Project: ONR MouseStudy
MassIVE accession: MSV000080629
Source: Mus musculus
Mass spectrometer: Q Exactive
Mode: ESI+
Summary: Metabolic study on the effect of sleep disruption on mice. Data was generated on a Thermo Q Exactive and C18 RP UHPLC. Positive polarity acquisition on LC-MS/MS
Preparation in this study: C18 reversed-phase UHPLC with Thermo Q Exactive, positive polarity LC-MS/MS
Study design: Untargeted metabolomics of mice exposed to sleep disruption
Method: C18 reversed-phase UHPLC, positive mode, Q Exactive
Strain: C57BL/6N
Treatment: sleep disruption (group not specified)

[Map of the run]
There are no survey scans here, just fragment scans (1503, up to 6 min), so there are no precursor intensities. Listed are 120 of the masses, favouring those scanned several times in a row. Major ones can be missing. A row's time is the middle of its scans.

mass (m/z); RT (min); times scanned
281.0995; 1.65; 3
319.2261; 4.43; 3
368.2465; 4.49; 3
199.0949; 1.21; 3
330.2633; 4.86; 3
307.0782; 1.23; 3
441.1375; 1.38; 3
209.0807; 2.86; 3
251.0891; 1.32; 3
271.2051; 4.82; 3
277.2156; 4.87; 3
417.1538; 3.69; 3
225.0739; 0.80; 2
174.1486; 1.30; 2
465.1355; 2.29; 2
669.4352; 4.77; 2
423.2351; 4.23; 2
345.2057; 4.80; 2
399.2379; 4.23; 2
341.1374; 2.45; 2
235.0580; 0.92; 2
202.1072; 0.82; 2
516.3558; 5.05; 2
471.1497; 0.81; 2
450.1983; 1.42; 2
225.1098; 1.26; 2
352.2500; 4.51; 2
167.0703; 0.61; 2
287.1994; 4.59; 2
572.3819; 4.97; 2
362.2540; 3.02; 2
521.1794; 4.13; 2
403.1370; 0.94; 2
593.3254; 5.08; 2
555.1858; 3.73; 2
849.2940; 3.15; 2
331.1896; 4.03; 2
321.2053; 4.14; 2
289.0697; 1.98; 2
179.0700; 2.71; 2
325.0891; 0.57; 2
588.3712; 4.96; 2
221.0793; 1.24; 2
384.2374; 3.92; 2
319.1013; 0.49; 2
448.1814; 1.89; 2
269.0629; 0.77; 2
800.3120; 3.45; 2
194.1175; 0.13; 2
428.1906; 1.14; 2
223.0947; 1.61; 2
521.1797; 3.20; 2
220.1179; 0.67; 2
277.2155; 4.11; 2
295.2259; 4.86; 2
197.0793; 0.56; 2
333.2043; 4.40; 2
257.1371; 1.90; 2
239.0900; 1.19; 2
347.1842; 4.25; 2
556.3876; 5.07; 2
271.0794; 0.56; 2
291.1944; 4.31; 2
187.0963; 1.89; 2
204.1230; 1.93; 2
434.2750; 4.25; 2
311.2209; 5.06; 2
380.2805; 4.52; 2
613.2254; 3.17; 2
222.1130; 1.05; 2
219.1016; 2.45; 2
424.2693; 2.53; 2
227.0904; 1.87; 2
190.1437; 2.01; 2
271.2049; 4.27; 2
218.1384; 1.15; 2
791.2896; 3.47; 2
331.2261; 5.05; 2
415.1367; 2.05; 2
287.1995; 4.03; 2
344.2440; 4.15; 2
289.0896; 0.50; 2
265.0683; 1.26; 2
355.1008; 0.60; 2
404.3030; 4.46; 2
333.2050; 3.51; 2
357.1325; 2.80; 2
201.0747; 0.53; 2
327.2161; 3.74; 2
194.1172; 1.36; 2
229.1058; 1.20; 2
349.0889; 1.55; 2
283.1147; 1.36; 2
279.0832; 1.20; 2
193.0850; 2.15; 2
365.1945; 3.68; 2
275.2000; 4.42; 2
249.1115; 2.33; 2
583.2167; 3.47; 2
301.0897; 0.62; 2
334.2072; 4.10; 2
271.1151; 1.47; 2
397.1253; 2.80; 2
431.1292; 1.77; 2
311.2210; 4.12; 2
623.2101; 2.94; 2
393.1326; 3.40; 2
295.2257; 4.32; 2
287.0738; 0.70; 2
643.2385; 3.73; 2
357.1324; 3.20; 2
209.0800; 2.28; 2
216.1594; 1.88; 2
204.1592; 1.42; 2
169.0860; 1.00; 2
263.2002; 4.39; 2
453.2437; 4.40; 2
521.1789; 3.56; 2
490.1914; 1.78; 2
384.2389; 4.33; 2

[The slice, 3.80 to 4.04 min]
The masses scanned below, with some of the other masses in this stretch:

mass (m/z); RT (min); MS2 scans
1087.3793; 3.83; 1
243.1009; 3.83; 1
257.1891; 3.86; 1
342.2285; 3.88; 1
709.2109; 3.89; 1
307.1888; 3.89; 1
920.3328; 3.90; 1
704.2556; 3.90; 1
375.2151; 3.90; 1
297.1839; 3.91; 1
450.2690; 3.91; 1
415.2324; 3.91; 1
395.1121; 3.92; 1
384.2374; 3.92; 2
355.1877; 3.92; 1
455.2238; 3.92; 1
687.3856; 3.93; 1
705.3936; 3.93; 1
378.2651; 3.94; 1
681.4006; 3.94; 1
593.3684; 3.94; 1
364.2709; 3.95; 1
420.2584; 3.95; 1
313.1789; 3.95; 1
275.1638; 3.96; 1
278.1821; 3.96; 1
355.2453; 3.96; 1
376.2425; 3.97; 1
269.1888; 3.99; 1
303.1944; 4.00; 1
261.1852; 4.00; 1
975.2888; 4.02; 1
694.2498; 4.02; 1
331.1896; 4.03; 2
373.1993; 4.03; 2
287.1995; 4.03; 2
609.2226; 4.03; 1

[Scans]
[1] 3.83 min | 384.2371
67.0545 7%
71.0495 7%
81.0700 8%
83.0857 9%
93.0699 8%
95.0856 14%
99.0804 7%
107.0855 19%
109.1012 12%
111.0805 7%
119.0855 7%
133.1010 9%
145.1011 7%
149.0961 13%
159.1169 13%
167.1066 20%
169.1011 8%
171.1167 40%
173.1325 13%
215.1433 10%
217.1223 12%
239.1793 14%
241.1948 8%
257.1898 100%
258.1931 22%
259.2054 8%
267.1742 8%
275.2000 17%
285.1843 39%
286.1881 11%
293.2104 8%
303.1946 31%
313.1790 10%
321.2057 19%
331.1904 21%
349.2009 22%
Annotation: C20H34NO6+; most likely C20H30O6 as [M+NH4]+. No structure assigned. (p = 0.90).
Annotated peaks:
m/z 67.0545 C5H7+
m/z 71.0495 C4H7O+
m/z 81.0700 C6H9+
m/z 83.0857 C6H11+
m/z 93.0699 C7H9+
m/z 95.0856 C7H11+
m/z 99.0804 C6H11O+
m/z 107.0855 C8H11+
m/z 109.1012 C8H13+
m/z 111.0805 C7H11O+
m/z 119.0855 C9H11+
m/z 133.1010 C10H13+
m/z 145.1011 C11H13+
m/z 149.0961 C10H13O+
m/z 159.1169 C12H15+
m/z 167.1066 C10H15O2+
m/z 169.1011 C13H13+
m/z 171.1167 C13H15+
m/z 173.1325 C13H17+
m/z 239.1793 C18H23+
m/z 241.1948 C18H25+
m/z 257.1898 C18H25O+
m/z 259.2054 C18H27O+
m/z 267.1742 C19H23O+
m/z 275.2000 C18H27O2+
m/z 285.1843 C19H25O2+
m/z 293.2104 C18H29O3+
m/z 303.1946 C19H27O3+
m/z 313.1790 C20H25O3+
m/z 321.2057 C19H29O4+
m/z 331.1904 C20H27O4+
m/z 349.2009 C20H29O5+

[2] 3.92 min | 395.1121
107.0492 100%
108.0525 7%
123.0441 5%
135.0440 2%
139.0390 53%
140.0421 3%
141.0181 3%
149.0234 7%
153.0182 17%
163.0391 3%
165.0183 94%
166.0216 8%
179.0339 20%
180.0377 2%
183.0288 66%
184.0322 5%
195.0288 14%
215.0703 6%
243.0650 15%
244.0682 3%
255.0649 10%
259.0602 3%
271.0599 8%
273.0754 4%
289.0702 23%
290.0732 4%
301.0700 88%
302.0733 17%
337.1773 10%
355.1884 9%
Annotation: C22H19O7+; most likely C22H18O7 as [M+H]+. No structure assigned. (p = 0.99). Likely class: Diarylheptanoids.
Chance of each structure for C22H18O7 [M+H]+:
11% O=C1c2c(O)cc(O)c(Cc3ccccc3O)c2OC(c2ccc(O)cc2)C1O (in silico)
4% Gericudranin E, O=C1c2c(cc(O)c(Cc3ccc(O)cc3)c2O)OC(c2ccc(O)cc2)C1O
3% O=C1c2c(cc(O)c(Cc3ccccc3O)c2O)OC(c2ccc(O)cc2)C1O (in silico)
82% other
Annotated peaks:
m/z 107.0492 C7H7O+
m/z 123.0441 C7H7O2+
m/z 139.0390 C7H7O3+
m/z 149.0234 C8H5O3+
m/z 153.0182 C7H5O4+
m/z 165.0183 C8H5O4+
m/z 179.0339 C9H7O4+
m/z 183.0288 C8H7O5+
m/z 195.0288 C9H7O5+
m/z 215.0703 C13H11O3+
m/z 243.0650 C14H11O4+
m/z 255.0649 C15H11O4+
m/z 271.0599 C15H11O5+
m/z 273.0754 C15H13O5+
m/z 289.0702 C15H13O6+
m/z 301.0700 C16H13O6+

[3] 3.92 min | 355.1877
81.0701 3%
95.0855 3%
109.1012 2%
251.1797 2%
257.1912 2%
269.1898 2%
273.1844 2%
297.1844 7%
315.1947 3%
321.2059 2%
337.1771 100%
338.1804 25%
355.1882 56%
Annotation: Composition C20H28NaO4+; not identified further. (p = 0.99).
Annotated peaks:
m/z 337.1771 C20H26NaO3+
m/z 355.1882 precursor

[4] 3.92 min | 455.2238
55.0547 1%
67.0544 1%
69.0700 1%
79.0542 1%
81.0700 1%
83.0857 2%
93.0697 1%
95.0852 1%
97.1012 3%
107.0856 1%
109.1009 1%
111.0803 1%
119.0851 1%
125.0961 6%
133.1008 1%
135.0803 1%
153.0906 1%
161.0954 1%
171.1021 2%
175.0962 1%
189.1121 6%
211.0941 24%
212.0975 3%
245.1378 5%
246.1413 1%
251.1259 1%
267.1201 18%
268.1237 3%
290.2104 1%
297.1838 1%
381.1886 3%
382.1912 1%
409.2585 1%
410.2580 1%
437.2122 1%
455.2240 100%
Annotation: Best ion formula, uncertain: C21H36NaO9+.
Annotated peaks:
m/z 83.0857 C6H11+
m/z 97.1012 C7H13+
m/z 107.0856 C8H11+
m/z 111.0803 C7H11O+
m/z 125.0961 C8H13O+
m/z 133.1008 C10H13+
m/z 135.0803 C9H11O+
m/z 171.1021 C9H15O3+
m/z 189.1121 C9H17O4+
m/z 211.0941 C9H16NaO4+
m/z 245.1378 C12H21O5+
m/z 267.1201 C12H20NaO5+
m/z 437.2122 C21H34NaO8+
m/z 455.2240 precursor

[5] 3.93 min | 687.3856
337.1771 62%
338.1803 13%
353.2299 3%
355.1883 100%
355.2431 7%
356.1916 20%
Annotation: Composition C40H56NaO8+; not identified further. (p = 0.96).
Annotated peaks:
m/z 337.1771 C20H26NaO3+

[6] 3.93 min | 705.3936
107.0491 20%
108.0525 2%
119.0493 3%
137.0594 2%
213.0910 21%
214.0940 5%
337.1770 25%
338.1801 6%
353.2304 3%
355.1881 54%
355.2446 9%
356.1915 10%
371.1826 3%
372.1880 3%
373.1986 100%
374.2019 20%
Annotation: Best ion formula, uncertain: C40H58NaO9+. This ion alone may not settle the call. (p = 0.51).
Annotated peaks:
m/z 107.0491 C7H7O+
m/z 213.0910 C14H13O2+
m/z 337.1770 C20H26NaO3+
m/z 355.2446 C18H36NaO5+

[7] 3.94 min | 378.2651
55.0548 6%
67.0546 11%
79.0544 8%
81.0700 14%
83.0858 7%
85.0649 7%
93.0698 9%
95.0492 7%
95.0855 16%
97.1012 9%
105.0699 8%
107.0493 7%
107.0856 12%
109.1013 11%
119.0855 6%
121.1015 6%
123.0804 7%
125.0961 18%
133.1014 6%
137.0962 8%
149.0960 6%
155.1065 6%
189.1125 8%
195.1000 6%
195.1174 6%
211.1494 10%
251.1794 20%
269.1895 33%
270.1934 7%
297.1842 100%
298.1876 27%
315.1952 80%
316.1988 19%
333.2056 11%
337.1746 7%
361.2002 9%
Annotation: Best ion formula, uncertain: C22H36NO4+. (p = 0.61).
Annotated peaks:
m/z 55.0548 C4H7+
m/z 67.0546 C5H7+
m/z 79.0544 C6H7+
m/z 81.0700 C6H9+
m/z 83.0858 C6H11+
m/z 85.0649 C5H9O+
m/z 93.0698 C7H9+
m/z 95.0492 C6H7O+
m/z 95.0855 C7H11+
m/z 97.1012 C7H13+
m/z 105.0699 C8H9+
m/z 107.0493 C7H7O+
m/z 107.0856 C8H11+
m/z 109.1013 C8H13+
m/z 119.0855 C9H11+
m/z 121.1015 C9H13+
m/z 123.0804 C8H11O+
m/z 125.0961 C8H13O+
m/z 133.1014 C10H13+
m/z 137.0962 C9H13O+
m/z 149.0960 C10H13O+
m/z 155.1065 C9H15O2+
m/z 189.1125 C9H17O4+
m/z 195.1174 C15H15+
m/z 251.1794 C19H23+
m/z 269.1895 C19H25O+
m/z 297.1842 C20H25O2+
m/z 315.1952 C20H27O3+
m/z 333.2056 C20H29O4+

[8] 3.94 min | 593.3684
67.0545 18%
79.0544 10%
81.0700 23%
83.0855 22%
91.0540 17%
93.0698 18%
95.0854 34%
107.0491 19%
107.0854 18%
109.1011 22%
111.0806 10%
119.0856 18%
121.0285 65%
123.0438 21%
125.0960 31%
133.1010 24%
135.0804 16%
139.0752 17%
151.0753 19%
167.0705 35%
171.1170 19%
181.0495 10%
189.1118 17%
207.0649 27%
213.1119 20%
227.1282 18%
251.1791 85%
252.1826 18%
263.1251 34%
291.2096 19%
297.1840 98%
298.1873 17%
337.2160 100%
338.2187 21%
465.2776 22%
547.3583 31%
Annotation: Low-mass fragments fit 171.1170 C13H15+, 133.1010 C10H13+, 119.0856 C9H11+, 109.1011 C8H13+, 107.0854 C8H11+, 95.0854 C7H11+, 93.0698 C7H9+, 91.0540 C7H7+, 83.0855 C6H11+, 81.0700 C6H9+, 79.0544 C6H7+, 67.0545 C5H7+. Often a marker: 91.0540 (benzyl or tropylium); isomers are possible.

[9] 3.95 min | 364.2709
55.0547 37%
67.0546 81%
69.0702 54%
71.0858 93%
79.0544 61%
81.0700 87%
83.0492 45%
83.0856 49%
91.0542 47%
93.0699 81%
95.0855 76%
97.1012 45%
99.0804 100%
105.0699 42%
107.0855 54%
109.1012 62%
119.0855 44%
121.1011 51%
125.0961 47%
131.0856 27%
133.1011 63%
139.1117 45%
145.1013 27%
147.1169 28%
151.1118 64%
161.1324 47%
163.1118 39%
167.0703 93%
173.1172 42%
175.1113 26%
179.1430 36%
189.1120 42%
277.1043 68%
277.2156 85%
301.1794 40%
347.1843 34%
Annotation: C18H38NO6+; most likely C18H34O6 as [M+NH4]+. No structure assigned. (p = 0.92). Likely class: Fatty Acyls.
Annotated peaks:
m/z 55.0547 C4H7+
m/z 67.0546 C5H7+
m/z 69.0702 C5H9+
m/z 71.0858 C5H11+
m/z 79.0544 C6H7+
m/z 81.0700 C6H9+
m/z 83.0492 C5H7O+
m/z 83.0856 C6H11+
m/z 91.0542 C7H7+
m/z 93.0699 C7H9+
m/z 95.0855 C7H11+
m/z 97.1012 C7H13+
m/z 99.0804 C6H11O+
m/z 105.0699 C8H9+
m/z 107.0855 C8H11+
m/z 109.1012 C8H13+
m/z 119.0855 C9H11+
m/z 121.1011 C9H13+
m/z 125.0961 C8H13O+
m/z 131.0856 C10H11+
m/z 133.1011 C10H13+
m/z 139.1117 C9H15O+
m/z 145.1013 C11H13+
m/z 147.1169 C11H15+
m/z 151.1118 C10H15O+
m/z 161.1324 C12H17+
m/z 163.1118 C11H15O+
m/z 167.0703 C9H11O3+
m/z 173.1172 C9H17O3+
m/z 175.1113 C12H15O+
m/z 179.1430 C12H19O+
m/z 189.1120 C9H17O4+

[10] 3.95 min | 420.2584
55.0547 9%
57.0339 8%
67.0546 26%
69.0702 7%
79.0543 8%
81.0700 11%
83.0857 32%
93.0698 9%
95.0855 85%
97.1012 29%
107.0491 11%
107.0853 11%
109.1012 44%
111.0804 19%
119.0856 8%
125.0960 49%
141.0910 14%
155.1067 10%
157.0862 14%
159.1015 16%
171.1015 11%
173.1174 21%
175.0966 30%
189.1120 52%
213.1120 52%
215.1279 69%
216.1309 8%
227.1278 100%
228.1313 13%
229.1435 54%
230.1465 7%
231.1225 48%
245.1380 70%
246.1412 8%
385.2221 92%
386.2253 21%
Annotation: Best ion formula, uncertain: C20H38NO8+.
Annotated peaks:
m/z 55.0547 C4H7+
m/z 57.0339 C3H5O+
m/z 67.0546 C5H7+
m/z 69.0702 C5H9+
m/z 79.0543 C6H7+
m/z 81.0700 C6H9+
m/z 83.0857 C6H11+
m/z 93.0698 C7H9+
m/z 95.0855 C7H11+
m/z 97.1012 C7H13+
m/z 107.0491 C7H7O+
m/z 107.0853 C8H11+
m/z 109.1012 C8H13+
m/z 111.0804 C7H11O+
m/z 119.0856 C9H11+
m/z 125.0960 C8H13O+
m/z 141.0910 C8H13O2+
m/z 155.1067 C9H15O2+
m/z 157.0862 C8H13O3+
m/z 159.1015 C8H15O3+
m/z 171.1015 C9H15O3+
m/z 173.1174 C9H17O3+
m/z 175.0966 C8H15O4+
m/z 189.1120 C9H17O4+
m/z 213.1120 C11H17O4+
m/z 215.1279 C11H19O4+
m/z 227.1278 C12H19O4+
m/z 229.1435 C12H21O4+
m/z 231.1225 C11H19O5+
m/z 245.1380 C12H21O5+
m/z 385.2221 C20H33O7+

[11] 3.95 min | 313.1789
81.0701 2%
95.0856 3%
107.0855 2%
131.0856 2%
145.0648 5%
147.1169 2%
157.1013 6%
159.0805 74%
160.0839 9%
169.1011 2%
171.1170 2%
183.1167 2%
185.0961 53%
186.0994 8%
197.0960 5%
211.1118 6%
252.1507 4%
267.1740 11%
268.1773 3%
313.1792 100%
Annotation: C20H25O3+; most likely C20H24O3 as [M+H]+. No structure assigned. (p = 0.81). Likely class: Prenol lipids.
Chance of each structure:
9% C=C(C)c1ccc2c(c1)C(=O)CC1C(C)(C(=O)O)CCCC21C as [M+H]+ (in silico)
8% 15-Hydroxy-7-oxodehydroabietic acid, CC(C)(O)c1ccc2c(c1)C(=O)CC1C(C)(C(=O)O)CCCC21C as [M+H-H2O]+
83% other
Annotated peaks:
m/z 145.0648 C10H9O+
m/z 157.1013 C12H13+
m/z 159.0805 C11H11O+
m/z 185.0961 C13H13O+
m/z 197.0960 C14H13O+
m/z 211.1118 C15H15O+
m/z 267.1740 C19H23O+
m/z 313.1792 precursor

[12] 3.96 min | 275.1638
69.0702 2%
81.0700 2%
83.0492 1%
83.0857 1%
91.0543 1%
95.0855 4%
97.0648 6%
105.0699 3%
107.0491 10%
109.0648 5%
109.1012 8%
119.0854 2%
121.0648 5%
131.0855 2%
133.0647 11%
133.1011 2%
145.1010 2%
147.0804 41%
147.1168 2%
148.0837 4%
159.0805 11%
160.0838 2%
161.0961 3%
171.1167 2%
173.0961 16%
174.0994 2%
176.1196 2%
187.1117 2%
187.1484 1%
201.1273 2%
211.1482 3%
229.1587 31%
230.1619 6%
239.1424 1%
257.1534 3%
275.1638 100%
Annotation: Level 3: related to the [M+H-H2O]+ ion of 7-hydroxy-1,4a-dimethyl-9-oxo-7-propan-2-yl-2,3,4,4b,5,6,10,10a-octahydrophenanthrene-1-carboxylic acid, CC(C)C1(O)C=C2C(=O)CC3C(C)(C(=O)O)CCCC3(C)C2CC1, with -C3H6 (-42.0470 Da). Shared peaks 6, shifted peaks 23. Ion formula C17H23O3+. The scaffold is a hypothesis.
Annotated peaks:
m/z 81.0700 C6H9+
m/z 83.0492 C5H7O+
m/z 91.0543 C7H7+
m/z 95.0855 C7H11+
m/z 97.0648 C6H9O+
m/z 105.0699 C8H9+
m/z 107.0491 C7H7O+
m/z 109.1012 C8H13+
m/z 119.0854 C9H11+
m/z 121.0648 C8H9O+
m/z 131.0855 C10H11+
m/z 133.0647 C9H9O+
m/z 133.1011 C10H13+
m/z 145.1010 C11H13+
m/z 147.0804 C10H11O+
m/z 147.1168 C11H15+
m/z 159.0805 C11H11O+
m/z 161.0961 C11H13O+
m/z 171.1167 C13H15+
m/z 173.0961 C12H13O+
m/z 187.1117 C13H15O+
m/z 187.1484 C14H19+
m/z 201.1273 C14H17O+
m/z 211.1482 C16H19+
m/z 229.1587 C16H21O+
m/z 257.1534 C17H21O2+
m/z 275.1638 precursor

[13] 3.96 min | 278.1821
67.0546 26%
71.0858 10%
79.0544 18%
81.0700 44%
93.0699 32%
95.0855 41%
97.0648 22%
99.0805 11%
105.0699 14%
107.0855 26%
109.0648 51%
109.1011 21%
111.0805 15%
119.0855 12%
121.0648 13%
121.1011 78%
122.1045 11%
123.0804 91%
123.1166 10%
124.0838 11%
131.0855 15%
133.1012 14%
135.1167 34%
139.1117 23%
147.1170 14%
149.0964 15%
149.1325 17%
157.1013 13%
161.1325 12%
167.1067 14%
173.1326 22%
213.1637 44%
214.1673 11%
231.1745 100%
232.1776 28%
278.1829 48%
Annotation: Low-mass fragments fit 149.1325 C11H17+, 135.1167 C10H15+, 123.1166 C9H15+, 121.1011 C9H13+, 109.1011 C8H13+, 107.0855 C8H11+, 95.0855 C7H11+, 93.0699 C7H9+, 81.0700 C6H9+, 79.0544 C6H7+, 71.0858 C5H11+, 67.0546 C5H7+.

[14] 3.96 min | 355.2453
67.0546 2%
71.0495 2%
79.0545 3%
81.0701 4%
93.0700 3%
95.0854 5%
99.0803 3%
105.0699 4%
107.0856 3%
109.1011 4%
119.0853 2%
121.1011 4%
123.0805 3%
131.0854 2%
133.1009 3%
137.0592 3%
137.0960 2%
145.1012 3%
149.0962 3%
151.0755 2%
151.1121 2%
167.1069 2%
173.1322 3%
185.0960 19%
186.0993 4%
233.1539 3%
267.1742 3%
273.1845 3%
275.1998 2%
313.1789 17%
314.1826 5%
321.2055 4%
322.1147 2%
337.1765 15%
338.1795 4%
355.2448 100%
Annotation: Low-mass fragments fit 173.1322 C13H17+, 151.1121 C10H15O+, 145.1012 C11H13+, 133.1009 C10H13+, 131.0854 C10H11+, 121.1011 C9H13+, 119.0853 C9H11+, 109.1011 C8H13+, 107.0856 C8H11+, 105.0699 C8H9+, 95.0854 C7H11+, 93.0700 C7H9+, 81.0701 C6H9+, 79.0545 C6H7+, 71.0495 C4H7O+, 67.0546 C5H7+.

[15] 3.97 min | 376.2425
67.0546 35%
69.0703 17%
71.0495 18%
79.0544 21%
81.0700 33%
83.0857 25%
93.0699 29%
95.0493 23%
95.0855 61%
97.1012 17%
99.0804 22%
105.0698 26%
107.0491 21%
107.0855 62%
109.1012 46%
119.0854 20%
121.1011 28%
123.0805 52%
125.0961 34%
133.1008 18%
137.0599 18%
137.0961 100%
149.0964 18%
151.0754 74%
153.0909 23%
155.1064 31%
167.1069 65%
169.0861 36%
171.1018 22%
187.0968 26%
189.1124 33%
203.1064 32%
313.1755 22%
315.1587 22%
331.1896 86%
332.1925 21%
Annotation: Low-mass fragments fit 133.1008 C10H13+, 121.1011 C9H13+, 119.0854 C9H11+, 109.1012 C8H13+, 107.0855 C8H11+, 105.0698 C8H9+, 97.1012 C7H13+, 95.0855 C7H11+, 93.0699 C7H9+, 83.0857 C6H11+, 81.0700 C6H9+, 79.0544 C6H7+, 69.0703 C5H9+, 67.0546 C5H7+.

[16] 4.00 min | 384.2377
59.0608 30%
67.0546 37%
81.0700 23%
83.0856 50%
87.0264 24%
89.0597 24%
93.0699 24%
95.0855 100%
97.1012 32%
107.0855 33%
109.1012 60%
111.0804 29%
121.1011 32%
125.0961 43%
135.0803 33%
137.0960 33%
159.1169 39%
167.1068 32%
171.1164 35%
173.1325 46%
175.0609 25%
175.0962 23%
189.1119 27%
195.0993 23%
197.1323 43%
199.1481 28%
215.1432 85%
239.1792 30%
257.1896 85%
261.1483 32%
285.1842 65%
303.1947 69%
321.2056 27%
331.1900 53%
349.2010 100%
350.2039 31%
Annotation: Best ion formula, uncertain: C20H34NO6+. This scan alone may not settle the call. (p = 0.86).
Annotated peaks:
m/z 67.0546 C5H7+
m/z 81.0700 C6H9+
m/z 83.0856 C6H11+
m/z 89.0597 C4H9O2+
m/z 93.0699 C7H9+
m/z 95.0855 C7H11+
m/z 97.1012 C7H13+
m/z 107.0855 C8H11+
m/z 109.1012 C8H13+
m/z 111.0804 C7H11O+
m/z 121.1011 C9H13+
m/z 125.0961 C8H13O+
m/z 135.0803 C9H11O+
m/z 137.0960 C9H13O+
m/z 159.1169 C12H15+
m/z 167.1068 C10H15O2+
m/z 171.1164 C13H15+
m/z 173.1325 C13H17+
m/z 175.0609 C7H11O5+
m/z 175.0962 C8H15O4+
m/z 189.1119 C9H17O4+
m/z 197.1323 C15H17+
m/z 199.1481 C15H19+
m/z 239.1792 C18H23+
m/z 257.1896 C18H25O+
m/z 285.1842 C19H25O2+
m/z 303.1947 C19H27O3+
m/z 321.2056 C19H29O4+
m/z 331.1900 C20H27O4+
m/z 349.2010 C20H29O5+

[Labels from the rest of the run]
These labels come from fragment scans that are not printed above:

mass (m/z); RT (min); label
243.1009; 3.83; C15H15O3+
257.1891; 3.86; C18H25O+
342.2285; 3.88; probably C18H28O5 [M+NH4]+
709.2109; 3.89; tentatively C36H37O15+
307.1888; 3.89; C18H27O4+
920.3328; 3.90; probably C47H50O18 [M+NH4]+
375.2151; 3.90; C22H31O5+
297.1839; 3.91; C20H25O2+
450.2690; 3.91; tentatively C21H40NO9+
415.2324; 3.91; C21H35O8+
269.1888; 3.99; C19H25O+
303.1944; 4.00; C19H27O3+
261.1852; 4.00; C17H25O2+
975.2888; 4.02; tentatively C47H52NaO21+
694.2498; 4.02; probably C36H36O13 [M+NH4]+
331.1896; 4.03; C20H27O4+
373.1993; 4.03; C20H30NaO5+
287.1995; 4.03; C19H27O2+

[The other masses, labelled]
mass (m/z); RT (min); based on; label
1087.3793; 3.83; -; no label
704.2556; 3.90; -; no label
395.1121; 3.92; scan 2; probably C22H18O7 [M+H]+
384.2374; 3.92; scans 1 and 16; probably C20H30O6 [M+NH4]+
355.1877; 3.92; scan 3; C20H28NaO4+
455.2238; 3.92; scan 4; tentatively C21H36NaO9+
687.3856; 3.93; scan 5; C40H56NaO8+
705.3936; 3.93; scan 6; tentatively C40H58NaO9+
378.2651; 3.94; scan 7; tentatively C22H36NO4+
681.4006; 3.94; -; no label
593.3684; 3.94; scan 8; no label
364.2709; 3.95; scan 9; probably C18H34O6 [M+NH4]+
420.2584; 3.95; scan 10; tentatively C20H38NO8+
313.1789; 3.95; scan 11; probably C20H24O3 [M+H]+
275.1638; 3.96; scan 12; C17H23O3+
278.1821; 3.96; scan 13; no label
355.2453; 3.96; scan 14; no label
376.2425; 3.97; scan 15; no label
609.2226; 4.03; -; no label